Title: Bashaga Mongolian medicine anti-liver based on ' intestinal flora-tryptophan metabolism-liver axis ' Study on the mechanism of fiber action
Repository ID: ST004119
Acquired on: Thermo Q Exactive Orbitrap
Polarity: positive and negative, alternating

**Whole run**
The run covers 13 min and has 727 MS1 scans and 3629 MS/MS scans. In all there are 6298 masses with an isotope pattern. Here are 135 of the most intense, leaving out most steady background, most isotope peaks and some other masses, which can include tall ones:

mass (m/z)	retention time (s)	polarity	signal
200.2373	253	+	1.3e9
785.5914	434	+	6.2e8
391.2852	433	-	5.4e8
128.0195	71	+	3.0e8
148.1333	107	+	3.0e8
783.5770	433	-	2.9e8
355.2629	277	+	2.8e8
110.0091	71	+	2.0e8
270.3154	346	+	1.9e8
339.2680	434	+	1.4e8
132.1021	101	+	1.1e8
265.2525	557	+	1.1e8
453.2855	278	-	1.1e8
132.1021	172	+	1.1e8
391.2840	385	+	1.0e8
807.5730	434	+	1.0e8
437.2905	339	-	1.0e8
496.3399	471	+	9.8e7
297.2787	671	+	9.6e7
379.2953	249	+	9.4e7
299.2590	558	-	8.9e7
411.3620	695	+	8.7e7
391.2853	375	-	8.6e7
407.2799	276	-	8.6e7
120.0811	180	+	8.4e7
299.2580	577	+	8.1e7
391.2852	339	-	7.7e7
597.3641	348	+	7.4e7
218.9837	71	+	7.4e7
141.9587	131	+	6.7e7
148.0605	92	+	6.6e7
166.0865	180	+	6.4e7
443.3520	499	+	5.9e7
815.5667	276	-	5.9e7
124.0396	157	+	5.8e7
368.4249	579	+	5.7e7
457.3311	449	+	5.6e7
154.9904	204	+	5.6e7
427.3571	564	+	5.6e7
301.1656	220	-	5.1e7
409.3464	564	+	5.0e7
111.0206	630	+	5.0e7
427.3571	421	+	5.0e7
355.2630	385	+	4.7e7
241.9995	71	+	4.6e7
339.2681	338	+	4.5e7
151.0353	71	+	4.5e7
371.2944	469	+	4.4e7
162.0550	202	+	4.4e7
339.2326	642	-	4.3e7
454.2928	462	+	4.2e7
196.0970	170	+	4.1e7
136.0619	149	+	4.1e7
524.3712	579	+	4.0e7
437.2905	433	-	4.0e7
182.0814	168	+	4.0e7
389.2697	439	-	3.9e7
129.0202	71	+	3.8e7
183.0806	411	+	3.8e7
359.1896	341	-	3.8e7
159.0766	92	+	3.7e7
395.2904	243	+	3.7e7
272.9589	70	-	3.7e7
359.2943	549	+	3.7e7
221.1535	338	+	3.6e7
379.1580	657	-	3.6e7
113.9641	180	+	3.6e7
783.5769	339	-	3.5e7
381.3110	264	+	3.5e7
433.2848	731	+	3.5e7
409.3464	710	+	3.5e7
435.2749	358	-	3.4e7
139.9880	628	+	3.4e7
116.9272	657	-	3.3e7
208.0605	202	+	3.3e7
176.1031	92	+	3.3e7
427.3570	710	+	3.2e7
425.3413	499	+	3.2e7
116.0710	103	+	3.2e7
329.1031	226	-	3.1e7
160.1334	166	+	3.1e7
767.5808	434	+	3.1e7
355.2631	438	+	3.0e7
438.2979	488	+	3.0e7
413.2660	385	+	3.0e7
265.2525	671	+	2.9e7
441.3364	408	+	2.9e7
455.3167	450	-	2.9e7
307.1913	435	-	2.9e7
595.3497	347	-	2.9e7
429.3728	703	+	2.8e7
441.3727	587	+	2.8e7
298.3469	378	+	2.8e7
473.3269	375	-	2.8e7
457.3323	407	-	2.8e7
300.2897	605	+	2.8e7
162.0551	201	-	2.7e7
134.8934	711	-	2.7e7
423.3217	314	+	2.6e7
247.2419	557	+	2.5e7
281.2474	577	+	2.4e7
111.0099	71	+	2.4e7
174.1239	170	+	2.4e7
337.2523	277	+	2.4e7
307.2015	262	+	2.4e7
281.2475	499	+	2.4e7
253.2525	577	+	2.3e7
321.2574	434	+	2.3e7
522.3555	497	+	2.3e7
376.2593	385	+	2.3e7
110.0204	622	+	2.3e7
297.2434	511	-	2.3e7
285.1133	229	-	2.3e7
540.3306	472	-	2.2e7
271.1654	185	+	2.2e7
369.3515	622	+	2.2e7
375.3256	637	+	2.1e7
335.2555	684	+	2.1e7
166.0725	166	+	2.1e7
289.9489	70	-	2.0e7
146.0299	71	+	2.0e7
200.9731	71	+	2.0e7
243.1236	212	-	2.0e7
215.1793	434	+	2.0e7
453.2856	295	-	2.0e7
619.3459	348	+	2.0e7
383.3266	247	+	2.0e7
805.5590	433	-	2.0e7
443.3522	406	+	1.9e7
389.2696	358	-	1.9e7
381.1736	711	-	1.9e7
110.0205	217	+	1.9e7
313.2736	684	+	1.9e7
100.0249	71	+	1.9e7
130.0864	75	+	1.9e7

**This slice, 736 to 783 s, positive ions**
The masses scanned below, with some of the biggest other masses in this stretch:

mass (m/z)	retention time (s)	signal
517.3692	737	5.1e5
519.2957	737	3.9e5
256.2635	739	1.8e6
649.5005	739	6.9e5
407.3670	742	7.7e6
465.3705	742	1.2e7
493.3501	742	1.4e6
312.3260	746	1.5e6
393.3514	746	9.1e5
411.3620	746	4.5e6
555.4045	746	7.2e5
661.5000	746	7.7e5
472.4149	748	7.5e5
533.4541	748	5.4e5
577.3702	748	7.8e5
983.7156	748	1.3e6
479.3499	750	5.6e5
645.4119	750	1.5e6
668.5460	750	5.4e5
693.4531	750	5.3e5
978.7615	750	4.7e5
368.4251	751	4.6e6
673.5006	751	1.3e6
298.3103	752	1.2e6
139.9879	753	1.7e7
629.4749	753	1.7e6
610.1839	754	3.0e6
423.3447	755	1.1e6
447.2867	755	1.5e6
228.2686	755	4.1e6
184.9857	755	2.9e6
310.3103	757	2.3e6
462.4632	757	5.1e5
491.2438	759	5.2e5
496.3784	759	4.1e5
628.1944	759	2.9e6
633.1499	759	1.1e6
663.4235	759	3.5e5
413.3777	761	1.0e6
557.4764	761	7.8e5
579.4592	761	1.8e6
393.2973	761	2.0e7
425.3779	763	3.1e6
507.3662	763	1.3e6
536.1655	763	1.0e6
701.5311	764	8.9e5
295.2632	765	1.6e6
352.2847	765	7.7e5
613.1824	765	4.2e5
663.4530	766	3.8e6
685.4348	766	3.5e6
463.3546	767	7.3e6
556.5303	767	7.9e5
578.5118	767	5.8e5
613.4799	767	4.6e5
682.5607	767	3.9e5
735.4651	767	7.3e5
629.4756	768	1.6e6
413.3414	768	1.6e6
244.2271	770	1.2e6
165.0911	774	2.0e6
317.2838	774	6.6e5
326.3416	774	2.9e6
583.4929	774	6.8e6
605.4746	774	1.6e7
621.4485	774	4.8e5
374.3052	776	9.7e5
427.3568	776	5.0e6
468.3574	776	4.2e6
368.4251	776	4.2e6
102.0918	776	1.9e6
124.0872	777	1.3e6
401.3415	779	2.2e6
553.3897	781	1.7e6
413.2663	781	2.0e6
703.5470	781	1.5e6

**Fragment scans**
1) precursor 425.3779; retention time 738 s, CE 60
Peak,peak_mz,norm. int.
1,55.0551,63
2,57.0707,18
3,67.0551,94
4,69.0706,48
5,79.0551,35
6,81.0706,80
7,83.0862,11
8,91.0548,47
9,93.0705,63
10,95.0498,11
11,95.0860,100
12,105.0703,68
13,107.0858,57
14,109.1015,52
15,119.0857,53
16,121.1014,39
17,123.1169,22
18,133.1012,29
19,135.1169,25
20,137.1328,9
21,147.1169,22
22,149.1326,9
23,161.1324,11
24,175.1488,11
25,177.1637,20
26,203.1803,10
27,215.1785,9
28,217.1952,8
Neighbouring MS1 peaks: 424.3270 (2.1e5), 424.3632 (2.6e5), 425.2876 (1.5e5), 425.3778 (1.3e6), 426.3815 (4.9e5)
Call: Ion formula C30H49O+; adduct and structure open. Estimated probability 1.00.
Peaks:
55.0551 = C4H7+
57.0707 = C4H9+
67.0551 = C5H7+
69.0706 = C5H9+
79.0551 = C6H7+
81.0706 = C6H9+
83.0862 = C6H11+
91.0548 = C7H7+
93.0705 = C7H9+
95.0498 = C6H7O+
95.0860 = C7H11+
105.0703 = C8H9+
107.0858 = C8H11+
109.1015 = C8H13+
119.0857 = C9H11+
121.1014 = C9H13+
123.1169 = C9H15+
133.1012 = C10H13+
135.1169 = C10H15+
137.1328 = C10H17+
147.1169 = C11H15+
149.1326 = C11H17+
161.1324 = C12H17+
175.1488 = C13H19+
177.1637 = C13H21+
203.1803 = C15H23+
217.1952 = C16H25+

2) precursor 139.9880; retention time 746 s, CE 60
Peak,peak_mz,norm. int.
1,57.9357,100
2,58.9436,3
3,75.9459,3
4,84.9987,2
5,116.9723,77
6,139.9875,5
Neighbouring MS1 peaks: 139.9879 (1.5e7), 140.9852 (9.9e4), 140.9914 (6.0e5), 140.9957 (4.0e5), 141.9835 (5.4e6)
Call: Likely inorganic or metal-containing ion. Estimated probability 0.65.

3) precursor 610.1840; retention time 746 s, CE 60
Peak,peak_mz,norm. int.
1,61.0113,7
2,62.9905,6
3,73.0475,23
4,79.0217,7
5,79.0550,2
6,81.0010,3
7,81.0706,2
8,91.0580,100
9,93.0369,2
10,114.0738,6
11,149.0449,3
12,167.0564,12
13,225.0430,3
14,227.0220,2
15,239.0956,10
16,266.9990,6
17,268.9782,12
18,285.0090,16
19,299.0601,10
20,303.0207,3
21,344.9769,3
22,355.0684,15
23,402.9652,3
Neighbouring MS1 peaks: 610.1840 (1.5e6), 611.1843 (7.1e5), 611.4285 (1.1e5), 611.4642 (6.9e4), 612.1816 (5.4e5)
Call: Likely siloxane background ion. A better scan would help confirm this. Estimated probability 0.93.

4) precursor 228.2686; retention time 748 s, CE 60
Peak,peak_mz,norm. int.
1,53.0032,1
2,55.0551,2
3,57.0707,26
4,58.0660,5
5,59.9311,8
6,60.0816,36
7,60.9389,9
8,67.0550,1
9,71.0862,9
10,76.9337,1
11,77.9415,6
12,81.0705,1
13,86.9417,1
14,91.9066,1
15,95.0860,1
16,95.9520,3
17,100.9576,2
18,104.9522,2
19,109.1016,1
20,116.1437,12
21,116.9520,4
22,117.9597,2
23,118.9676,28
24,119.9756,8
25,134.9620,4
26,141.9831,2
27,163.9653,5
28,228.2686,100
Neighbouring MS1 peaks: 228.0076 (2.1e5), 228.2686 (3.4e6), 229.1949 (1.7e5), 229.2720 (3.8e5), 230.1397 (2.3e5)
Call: Ion formula probably C15H34N+. Estimated probability 0.81.
Peaks:
55.0551 = C4H7+
57.0707 = C4H9+
58.0660 = C3H8N+
60.0816 = C3H10N+
71.0862 = C5H11+
116.1437 = C7H18N+
228.2686 = C15H34N+ (precursor)

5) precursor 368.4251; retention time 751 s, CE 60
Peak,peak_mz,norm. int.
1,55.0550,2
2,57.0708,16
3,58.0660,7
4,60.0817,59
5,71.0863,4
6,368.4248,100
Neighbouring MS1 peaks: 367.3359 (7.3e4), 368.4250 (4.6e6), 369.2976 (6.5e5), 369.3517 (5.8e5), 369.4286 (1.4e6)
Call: C25H54N+; most likely C25H54N as [M]+. No structure assigned. Estimated probability 0.95. Likely class: Organonitrogen compounds.
Peaks:
55.0550 = C4H7+
57.0708 = C4H9+
58.0660 = C3H8N+
60.0817 = C3H10N+
71.0863 = C5H11+
368.4248 = C25H54N+ (precursor)
Structure candidates for C25H54N [M]+, most likely first:
docosyl(trimethyl)azanium, CCCCCCCCCCCCCCCCCCCCCC[N+](C)(C)C: 0.58
other: 0.42

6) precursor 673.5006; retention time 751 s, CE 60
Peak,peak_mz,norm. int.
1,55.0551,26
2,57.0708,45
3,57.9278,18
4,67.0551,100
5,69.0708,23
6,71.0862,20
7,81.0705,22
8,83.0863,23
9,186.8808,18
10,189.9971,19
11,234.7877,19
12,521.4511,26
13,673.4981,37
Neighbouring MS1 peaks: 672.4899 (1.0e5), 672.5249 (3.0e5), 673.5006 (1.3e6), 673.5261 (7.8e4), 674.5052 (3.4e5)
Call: Low-mass fragments fit 83.0863 C6H11+, 81.0705 C6H9+, 71.0862 C5H11+.

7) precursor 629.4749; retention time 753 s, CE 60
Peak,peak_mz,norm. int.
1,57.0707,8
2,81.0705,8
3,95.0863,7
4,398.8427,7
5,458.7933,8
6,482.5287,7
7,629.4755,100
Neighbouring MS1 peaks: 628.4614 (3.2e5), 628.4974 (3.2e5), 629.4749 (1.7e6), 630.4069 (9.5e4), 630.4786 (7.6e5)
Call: Ion formula probably C37H66NaO6+.
Peaks:
57.0707 = C4H9+
81.0705 = C6H9+
95.0863 = C7H11+
629.4755 = C37H66NaO6+ (precursor)

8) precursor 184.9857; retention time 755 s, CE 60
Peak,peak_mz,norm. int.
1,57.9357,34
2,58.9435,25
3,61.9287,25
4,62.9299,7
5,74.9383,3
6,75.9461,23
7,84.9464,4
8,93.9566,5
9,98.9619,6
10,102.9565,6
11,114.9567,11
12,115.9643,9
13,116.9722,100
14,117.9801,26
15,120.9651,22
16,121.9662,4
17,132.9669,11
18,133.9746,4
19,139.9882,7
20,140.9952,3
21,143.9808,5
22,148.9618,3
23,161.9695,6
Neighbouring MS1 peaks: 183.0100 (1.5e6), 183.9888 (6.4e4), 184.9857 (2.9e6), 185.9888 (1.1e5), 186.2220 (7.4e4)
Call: Likely inorganic or metal-containing ion. Estimated probability 0.80.

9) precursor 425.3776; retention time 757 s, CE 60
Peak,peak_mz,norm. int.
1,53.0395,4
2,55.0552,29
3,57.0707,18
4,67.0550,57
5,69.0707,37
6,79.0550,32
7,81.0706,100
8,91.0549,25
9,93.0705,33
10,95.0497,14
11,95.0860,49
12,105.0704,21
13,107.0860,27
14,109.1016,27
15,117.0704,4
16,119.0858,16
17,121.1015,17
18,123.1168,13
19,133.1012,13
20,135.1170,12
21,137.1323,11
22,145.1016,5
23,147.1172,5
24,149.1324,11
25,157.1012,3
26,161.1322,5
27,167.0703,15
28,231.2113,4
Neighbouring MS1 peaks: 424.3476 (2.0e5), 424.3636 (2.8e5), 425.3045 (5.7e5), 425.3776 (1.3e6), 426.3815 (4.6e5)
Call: Ion formula C30H49O+; adduct and structure open. Estimated probability 1.00.
Peaks:
55.0552 = C4H7+
57.0707 = C4H9+
67.0550 = C5H7+
69.0707 = C5H9+
79.0550 = C6H7+
81.0706 = C6H9+
91.0549 = C7H7+
93.0705 = C7H9+
95.0497 = C6H7O+
95.0860 = C7H11+
105.0704 = C8H9+
107.0860 = C8H11+
109.1016 = C8H13+
117.0704 = C9H9+
119.0858 = C9H11+
121.1015 = C9H13+
123.1168 = C9H15+
133.1012 = C10H13+
135.1170 = C10H15+
137.1323 = C10H17+
145.1016 = C11H13+
147.1172 = C11H15+
149.1324 = C11H17+

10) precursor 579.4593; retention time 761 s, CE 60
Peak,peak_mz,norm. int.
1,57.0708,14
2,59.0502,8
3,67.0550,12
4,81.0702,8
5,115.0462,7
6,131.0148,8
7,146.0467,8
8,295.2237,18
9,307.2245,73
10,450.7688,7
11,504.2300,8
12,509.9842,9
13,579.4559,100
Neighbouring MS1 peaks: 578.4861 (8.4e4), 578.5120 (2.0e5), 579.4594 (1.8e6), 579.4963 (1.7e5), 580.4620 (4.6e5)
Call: Low-mass fragments fit 146.0467 C6H4N5+, 81.0702 C6H9+.

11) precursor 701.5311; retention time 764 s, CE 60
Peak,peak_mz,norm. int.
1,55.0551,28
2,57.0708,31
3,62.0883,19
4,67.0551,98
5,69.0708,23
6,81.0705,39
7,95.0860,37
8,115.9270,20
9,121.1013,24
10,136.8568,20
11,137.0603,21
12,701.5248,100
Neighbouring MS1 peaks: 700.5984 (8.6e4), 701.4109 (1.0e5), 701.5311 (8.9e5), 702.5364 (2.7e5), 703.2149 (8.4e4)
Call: Low-mass fragments fit 137.0603 C8H9O2+, 121.1013 C9H13+, 95.0860 C7H11+, 81.0705 C6H9+.

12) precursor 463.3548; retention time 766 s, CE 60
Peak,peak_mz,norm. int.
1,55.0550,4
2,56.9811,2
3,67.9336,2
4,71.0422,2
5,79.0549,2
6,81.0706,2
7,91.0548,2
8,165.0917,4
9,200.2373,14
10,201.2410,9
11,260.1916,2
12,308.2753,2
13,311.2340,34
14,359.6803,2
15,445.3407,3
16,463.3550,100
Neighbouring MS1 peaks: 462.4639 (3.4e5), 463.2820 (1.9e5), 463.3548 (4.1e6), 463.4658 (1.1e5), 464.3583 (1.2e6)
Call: Low-mass fragments fit 91.0548 C7H7+, 81.0706 C6H9+, 79.0549 C6H7+.

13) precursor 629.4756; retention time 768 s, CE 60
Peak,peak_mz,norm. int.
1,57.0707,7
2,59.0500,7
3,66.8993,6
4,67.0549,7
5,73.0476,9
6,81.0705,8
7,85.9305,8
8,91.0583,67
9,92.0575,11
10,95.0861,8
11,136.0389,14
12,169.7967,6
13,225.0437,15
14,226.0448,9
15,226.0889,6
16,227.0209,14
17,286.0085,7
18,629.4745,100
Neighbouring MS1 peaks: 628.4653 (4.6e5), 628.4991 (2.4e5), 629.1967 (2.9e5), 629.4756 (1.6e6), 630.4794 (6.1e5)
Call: Ion formula probably C37H66NaO6+. This spectrum alone may not be enough to confirm it. Much of the strong signal is not assigned to this ion.

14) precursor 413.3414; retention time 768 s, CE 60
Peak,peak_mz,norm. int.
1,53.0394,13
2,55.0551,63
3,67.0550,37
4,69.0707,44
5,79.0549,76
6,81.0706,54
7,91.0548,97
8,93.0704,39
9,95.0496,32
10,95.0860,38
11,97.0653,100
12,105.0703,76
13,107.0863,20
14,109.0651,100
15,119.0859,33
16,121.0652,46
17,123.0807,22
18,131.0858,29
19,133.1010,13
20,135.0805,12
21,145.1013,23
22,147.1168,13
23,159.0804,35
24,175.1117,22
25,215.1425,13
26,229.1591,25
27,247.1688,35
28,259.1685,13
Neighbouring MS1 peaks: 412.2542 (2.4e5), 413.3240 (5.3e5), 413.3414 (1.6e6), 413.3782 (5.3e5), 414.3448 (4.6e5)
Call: C28H45O2+; most likely C28H44O2 as [M+H]+. No structure assigned. Estimated probability 0.78. Likely class: Steroids and steroid derivatives.
Peaks:
53.0394 = C4H5+
55.0551 = C4H7+
67.0550 = C5H7+
69.0707 = C5H9+
79.0549 = C6H7+
81.0706 = C6H9+
91.0548 = C7H7+
93.0704 = C7H9+
95.0496 = C6H7O+
95.0860 = C7H11+
97.0653 = C6H9O+
105.0703 = C8H9+
107.0863 = C8H11+
109.0651 = C7H9O+
119.0859 = C9H11+
121.0652 = C8H9O+
123.0807 = C8H11O+
131.0858 = C10H11+
133.1010 = C10H13+
135.0805 = C9H11O+
145.1013 = C11H13+
147.1168 = C11H15+
159.0804 = C11H11O+
175.1117 = C12H15O+
229.1591 = C16H21O+
Structure candidates for C28H44O2 [M+H]+, most likely first:
C=C(CCC(C)C1CCC2C3CCC4=CC(=O)CCC4(C)C3CC(O)C12C)C(C)C (in silico): 0.09
CC(C)C(C)C=CC(C)C1CCC2C3CC=C4CC(=O)CCC4(C)C3C(O)CC12C (in silico): 0.03
other: 0.88

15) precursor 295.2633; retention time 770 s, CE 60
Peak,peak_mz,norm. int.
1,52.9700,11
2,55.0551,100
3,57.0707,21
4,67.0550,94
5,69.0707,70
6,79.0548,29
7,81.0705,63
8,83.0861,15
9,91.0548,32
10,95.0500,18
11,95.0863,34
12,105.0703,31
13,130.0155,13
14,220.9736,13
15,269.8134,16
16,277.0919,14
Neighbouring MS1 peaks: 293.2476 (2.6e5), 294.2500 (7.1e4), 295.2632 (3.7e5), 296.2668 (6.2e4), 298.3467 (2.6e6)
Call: Ion formula probably C19H35O2+. This spectrum alone may not be enough to confirm it. Estimated probability 0.76.
Peaks:
55.0551 = C4H7+
57.0707 = C4H9+
67.0550 = C5H7+
69.0707 = C5H9+
79.0548 = C6H7+
81.0705 = C6H9+
83.0861 = C6H11+
91.0548 = C7H7+
95.0500 = C6H7O+
95.0863 = C7H11+
105.0703 = C8H9+

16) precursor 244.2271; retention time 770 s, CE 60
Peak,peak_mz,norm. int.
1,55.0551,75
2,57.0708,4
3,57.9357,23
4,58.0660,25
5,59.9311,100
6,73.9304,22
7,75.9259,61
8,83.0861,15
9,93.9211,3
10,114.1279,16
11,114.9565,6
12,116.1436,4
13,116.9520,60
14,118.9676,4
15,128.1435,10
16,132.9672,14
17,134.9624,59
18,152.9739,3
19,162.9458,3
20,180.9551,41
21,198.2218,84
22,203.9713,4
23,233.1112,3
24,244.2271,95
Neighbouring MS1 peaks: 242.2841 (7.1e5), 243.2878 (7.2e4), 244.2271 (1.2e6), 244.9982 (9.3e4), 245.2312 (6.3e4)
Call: C14H30NO2+; most likely C14H29NO2 as [M+H]+. No structure assigned. Much of the strong signal is not assigned to this ion.

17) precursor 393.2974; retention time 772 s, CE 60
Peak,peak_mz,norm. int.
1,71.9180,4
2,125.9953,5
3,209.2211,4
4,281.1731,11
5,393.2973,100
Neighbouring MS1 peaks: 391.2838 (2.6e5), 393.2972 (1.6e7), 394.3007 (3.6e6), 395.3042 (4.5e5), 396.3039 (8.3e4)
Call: Ion formula probably C22H42NaO4+.

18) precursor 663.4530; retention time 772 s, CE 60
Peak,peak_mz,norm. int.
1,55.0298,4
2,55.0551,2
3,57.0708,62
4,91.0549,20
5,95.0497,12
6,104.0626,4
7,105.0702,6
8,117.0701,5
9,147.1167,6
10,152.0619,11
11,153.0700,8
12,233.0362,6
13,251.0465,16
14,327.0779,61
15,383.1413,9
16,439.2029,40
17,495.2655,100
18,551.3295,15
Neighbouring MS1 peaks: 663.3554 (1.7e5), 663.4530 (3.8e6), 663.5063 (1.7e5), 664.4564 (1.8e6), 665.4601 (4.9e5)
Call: Low-mass fragments fit 117.0701 C9H9+, 105.0702 C8H9+, 95.0497 C6H7O+, 91.0549 C7H7+.

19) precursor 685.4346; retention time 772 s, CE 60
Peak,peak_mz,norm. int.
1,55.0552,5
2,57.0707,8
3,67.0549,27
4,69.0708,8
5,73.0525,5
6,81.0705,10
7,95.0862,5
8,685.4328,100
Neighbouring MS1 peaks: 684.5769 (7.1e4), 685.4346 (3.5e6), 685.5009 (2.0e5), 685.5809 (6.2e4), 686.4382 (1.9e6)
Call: Low-mass fragments fit 95.0862 C7H11+, 81.0705 C6H9+, 67.0549 C5H7+.

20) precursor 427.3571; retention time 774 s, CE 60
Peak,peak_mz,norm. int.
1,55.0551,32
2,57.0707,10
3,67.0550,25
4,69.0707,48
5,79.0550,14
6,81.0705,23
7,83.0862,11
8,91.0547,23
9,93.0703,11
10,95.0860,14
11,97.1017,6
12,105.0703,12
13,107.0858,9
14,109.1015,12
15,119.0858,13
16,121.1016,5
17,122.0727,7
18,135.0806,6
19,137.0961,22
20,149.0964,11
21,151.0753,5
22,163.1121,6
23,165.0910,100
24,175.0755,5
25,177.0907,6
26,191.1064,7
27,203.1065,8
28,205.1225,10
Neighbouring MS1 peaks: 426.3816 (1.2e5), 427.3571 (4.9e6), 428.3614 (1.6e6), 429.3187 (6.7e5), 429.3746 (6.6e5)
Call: [M+H]+ of C29H46O2; a weak lead is CC(C)=CCCC(C)=CCCC(C)CCCC1(C)CCc2c(C)c(O)c(C)c(C)c2O1 or something close to it. Estimated probability 0.51. Likely class: Prenol lipids.
Peaks:
55.0551 = C4H7+
57.0707 = C4H9+
67.0550 = C5H7+
69.0707 = C5H9+
79.0550 = C6H7+
81.0705 = C6H9+
83.0862 = C6H11+
91.0547 = C7H7+
93.0703 = C7H9+
95.0860 = C7H11+
97.1017 = C7H13+
105.0703 = C8H9+
107.0858 = C8H11+
109.1015 = C8H13+
119.0858 = C9H11+
121.1016 = C9H13+
135.0806 = C9H11O+
137.0961 = C9H13O+
149.0964 = C10H13O+
151.0753 = C9H11O2+
163.1121 = C11H15O+
165.0910 = C10H13O2+
175.0755 = C11H11O2+
205.1225 = C13H17O2+
Structure candidates for C29H46O2 [M+H]+, most likely first:
CC(C)=CCCC(C)=CCCC(C)CCCC1(C)CCc2c(C)c(O)c(C)c(C)c2O1: 0.31
other: 0.69

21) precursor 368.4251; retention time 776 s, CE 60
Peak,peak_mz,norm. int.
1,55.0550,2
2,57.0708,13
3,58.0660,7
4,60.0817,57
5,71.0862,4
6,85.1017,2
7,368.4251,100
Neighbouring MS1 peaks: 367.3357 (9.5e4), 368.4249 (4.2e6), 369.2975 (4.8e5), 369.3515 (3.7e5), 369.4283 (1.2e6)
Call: C25H54N+; most likely C25H54N as [M]+. No structure assigned. Estimated probability 0.95. Likely class: Organonitrogen compounds.
Peaks:
57.0708 = C4H9+
58.0660 = C3H8N+
60.0817 = C3H10N+
71.0862 = C5H11+
368.4251 = C25H54N+ (precursor)
Structure candidates for C25H54N [M]+, most likely first:
docosyl(trimethyl)azanium, CCCCCCCCCCCCCCCCCCCCCC[N+](C)(C)C: 0.58
other: 0.42

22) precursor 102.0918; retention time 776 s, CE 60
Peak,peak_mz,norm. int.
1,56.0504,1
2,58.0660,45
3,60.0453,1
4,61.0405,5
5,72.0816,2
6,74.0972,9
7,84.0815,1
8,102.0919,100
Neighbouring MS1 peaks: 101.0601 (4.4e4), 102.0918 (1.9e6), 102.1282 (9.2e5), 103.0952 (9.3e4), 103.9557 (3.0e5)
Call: Ion formula C5H12NO+; adduct and structure open. Estimated probability 1.00.
Peaks:
58.0660 = C3H8N+ loss of C2H4O
72.0816 = C4H10N+ loss of CH2O
74.0972 = C4H12N+ loss of CO
102.0919 = C5H12NO+ (precursor)

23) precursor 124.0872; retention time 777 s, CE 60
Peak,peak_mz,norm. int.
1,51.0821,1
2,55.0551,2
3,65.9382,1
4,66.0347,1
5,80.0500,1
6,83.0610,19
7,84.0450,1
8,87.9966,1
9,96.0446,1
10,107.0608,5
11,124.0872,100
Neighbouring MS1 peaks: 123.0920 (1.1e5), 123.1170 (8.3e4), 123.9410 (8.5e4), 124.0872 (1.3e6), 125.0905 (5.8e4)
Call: Ion formula C6H10N3+; adduct and structure open. Estimated probability 1.00. Likely class: Diazines.
Peaks:
55.0551 = C4H7+ loss of C2H3N3
66.0347 = C4H4N+ loss of C2H6N2
80.0500 = C5H6N+ loss of CH4N2
83.0610 = C4H7N2+ loss of C2H3N
107.0608 = C6H7N2+ loss of NH3
124.0872 = C6H10N3+ (precursor)

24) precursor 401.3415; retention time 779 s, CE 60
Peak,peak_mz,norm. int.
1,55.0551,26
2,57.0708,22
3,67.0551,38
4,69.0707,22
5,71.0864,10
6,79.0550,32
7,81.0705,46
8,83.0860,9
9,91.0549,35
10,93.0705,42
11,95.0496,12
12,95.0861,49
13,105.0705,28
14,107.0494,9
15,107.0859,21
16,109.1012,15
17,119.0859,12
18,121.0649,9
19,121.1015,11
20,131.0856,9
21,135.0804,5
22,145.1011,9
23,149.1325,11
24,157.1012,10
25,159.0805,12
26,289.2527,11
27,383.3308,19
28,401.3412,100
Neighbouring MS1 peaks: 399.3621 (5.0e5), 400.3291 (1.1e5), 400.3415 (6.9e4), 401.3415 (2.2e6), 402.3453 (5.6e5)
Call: Ion formula C27H45O2+; adduct and structure open. Estimated probability 1.00. Likely class: Steroids and steroid derivatives.
Peaks:
55.0551 = C4H7+
57.0708 = C4H9+
67.0551 = C5H7+
69.0707 = C5H9+
71.0864 = C5H11+
79.0550 = C6H7+
81.0705 = C6H9+
83.0860 = C6H11+
91.0549 = C7H7+
93.0705 = C7H9+
95.0496 = C6H7O+
95.0861 = C7H11+
105.0705 = C8H9+
107.0494 = C7H7O+
107.0859 = C8H11+
109.1012 = C8H13+
119.0859 = C9H11+
121.0649 = C8H9O+
121.1015 = C9H13+
131.0856 = C10H11+
135.0804 = C9H11O+
145.1011 = C11H13+
149.1325 = C11H17+
157.1012 = C12H13+
159.0805 = C11H11O+
401.3412 = C27H45O2+ (precursor)
Structure candidates for C27H44O2 [M+H]+, most likely first:
alfacalcidol, C=C1C(=CC=C2CCCC3(C)C2CCC3C(C)CCCC(C)C)CC(O)CC1O: 0.20
Calcidiol, C=C1CCC(O)CC1=CC=C1CCCC2(C)C1CCC2C(C)CCCC(C)(C)O: 0.09
C=C1C(=CC=C2CCCC3(C)C2CCC3C(C)CCCC(C)(C)O)CCCC1O: 0.06
C=C1CC(O)C(O)CC1=CC=C1CCCC2(C)C1CCC2C(C)CCCC(C)C: 0.06
other: 0.59

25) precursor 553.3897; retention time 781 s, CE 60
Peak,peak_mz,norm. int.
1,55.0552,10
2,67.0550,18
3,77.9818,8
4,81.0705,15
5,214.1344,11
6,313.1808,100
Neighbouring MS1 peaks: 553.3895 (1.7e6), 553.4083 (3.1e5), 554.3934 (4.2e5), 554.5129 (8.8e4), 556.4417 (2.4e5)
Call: Low-mass fragments fit 81.0705 C6H9+, 67.0550 C5H7+.

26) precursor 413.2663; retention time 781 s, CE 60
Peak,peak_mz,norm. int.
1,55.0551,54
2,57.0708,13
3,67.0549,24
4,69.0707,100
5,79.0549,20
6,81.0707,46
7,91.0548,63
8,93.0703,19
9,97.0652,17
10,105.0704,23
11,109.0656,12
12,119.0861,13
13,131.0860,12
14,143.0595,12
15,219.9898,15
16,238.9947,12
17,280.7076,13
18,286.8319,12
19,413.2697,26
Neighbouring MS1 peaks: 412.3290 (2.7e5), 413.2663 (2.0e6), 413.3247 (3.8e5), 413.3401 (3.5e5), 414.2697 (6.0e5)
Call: Ion formula probably C24H38NaO4+. Estimated probability 0.71.
Peaks:
55.0551 = C4H7+
57.0708 = C4H9+
67.0549 = C5H7+
69.0707 = C5H9+
79.0549 = C6H7+
81.0707 = C6H9+
91.0548 = C7H7+
93.0703 = C7H9+
97.0652 = C6H9O+
105.0704 = C8H9+
109.0656 = C7H9O+
119.0861 = C9H11+
131.0860 = C10H11+
413.2697 = C24H38NaO4+ (precursor)

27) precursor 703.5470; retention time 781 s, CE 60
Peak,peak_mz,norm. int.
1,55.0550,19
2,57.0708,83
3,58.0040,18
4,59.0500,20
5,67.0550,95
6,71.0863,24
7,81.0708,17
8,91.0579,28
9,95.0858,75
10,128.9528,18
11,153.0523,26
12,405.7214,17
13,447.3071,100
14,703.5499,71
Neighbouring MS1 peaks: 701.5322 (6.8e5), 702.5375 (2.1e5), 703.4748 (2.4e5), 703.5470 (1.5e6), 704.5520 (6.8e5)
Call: Low-mass fragments fit 95.0858 C7H11+, 71.0863 C5H11+, 55.0550 C4H7+.

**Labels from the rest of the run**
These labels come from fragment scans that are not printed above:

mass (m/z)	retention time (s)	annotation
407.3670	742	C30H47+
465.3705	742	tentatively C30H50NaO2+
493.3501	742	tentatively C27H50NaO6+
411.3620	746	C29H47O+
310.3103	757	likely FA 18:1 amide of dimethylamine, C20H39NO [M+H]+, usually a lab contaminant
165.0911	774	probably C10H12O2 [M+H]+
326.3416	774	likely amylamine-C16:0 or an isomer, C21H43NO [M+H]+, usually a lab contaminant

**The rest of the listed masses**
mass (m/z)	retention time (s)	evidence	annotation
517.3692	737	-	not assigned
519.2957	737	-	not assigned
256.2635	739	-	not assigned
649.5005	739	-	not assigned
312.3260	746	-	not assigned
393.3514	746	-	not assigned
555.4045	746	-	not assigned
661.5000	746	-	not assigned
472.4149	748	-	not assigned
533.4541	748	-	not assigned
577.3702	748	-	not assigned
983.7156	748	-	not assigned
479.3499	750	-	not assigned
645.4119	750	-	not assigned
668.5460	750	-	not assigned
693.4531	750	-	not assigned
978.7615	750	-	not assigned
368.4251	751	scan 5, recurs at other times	probably C25H54N [M]+ (perhaps background, or a peak's tail)
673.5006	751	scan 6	not assigned
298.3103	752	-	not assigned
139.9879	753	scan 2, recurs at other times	probably an inorganic or metal-containing ion (perhaps background, or a peak's tail)
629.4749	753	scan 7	tentatively C37H66NaO6+
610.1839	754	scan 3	probably a siloxane background ion
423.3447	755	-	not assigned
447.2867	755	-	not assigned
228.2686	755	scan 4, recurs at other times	tentatively C15H34N+ (perhaps background, or a peak's tail)
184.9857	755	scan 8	probably an inorganic or metal-containing ion
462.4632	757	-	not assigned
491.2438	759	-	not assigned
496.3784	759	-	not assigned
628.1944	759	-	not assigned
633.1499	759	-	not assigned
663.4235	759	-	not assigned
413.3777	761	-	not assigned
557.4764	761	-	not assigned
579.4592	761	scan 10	not assigned
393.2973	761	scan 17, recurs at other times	tentatively C22H42NaO4+ (perhaps background, or a peak's tail)
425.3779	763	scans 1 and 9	C30H49O+
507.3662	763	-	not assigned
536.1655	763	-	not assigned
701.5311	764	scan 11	not assigned
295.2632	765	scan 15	tentatively C19H35O2+
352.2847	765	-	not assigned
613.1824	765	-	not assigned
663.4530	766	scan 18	not assigned
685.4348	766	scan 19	not assigned
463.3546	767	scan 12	not assigned
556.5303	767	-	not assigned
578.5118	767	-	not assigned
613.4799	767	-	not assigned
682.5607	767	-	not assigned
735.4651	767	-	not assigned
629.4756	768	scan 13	tentatively C37H66NaO6+ (the spectrum may be mixed)
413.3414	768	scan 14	probably C28H44O2 [M+H]+
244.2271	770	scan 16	probably C14H29NO2 [M+H]+ (the spectrum may be mixed)
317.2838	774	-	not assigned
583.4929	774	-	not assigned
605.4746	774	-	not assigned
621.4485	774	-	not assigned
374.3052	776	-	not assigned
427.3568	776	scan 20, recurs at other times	tentatively CC(C)=CCCC(C)=CCCC(C)CCCC1(C)CCc2c(C)c(O)c(C)c(C)c2O1 or an isomer, C29H46O2 [M+H]+ (perhaps background, or a peak's tail)
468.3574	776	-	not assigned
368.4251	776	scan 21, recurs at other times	probably C25H54N [M]+ (perhaps background, or a peak's tail)
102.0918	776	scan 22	C5H12NO+
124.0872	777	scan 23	C6H10N3+
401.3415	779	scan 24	C27H45O2+
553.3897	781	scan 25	not assigned
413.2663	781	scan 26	tentatively C24H38NaO4+
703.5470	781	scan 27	not assigned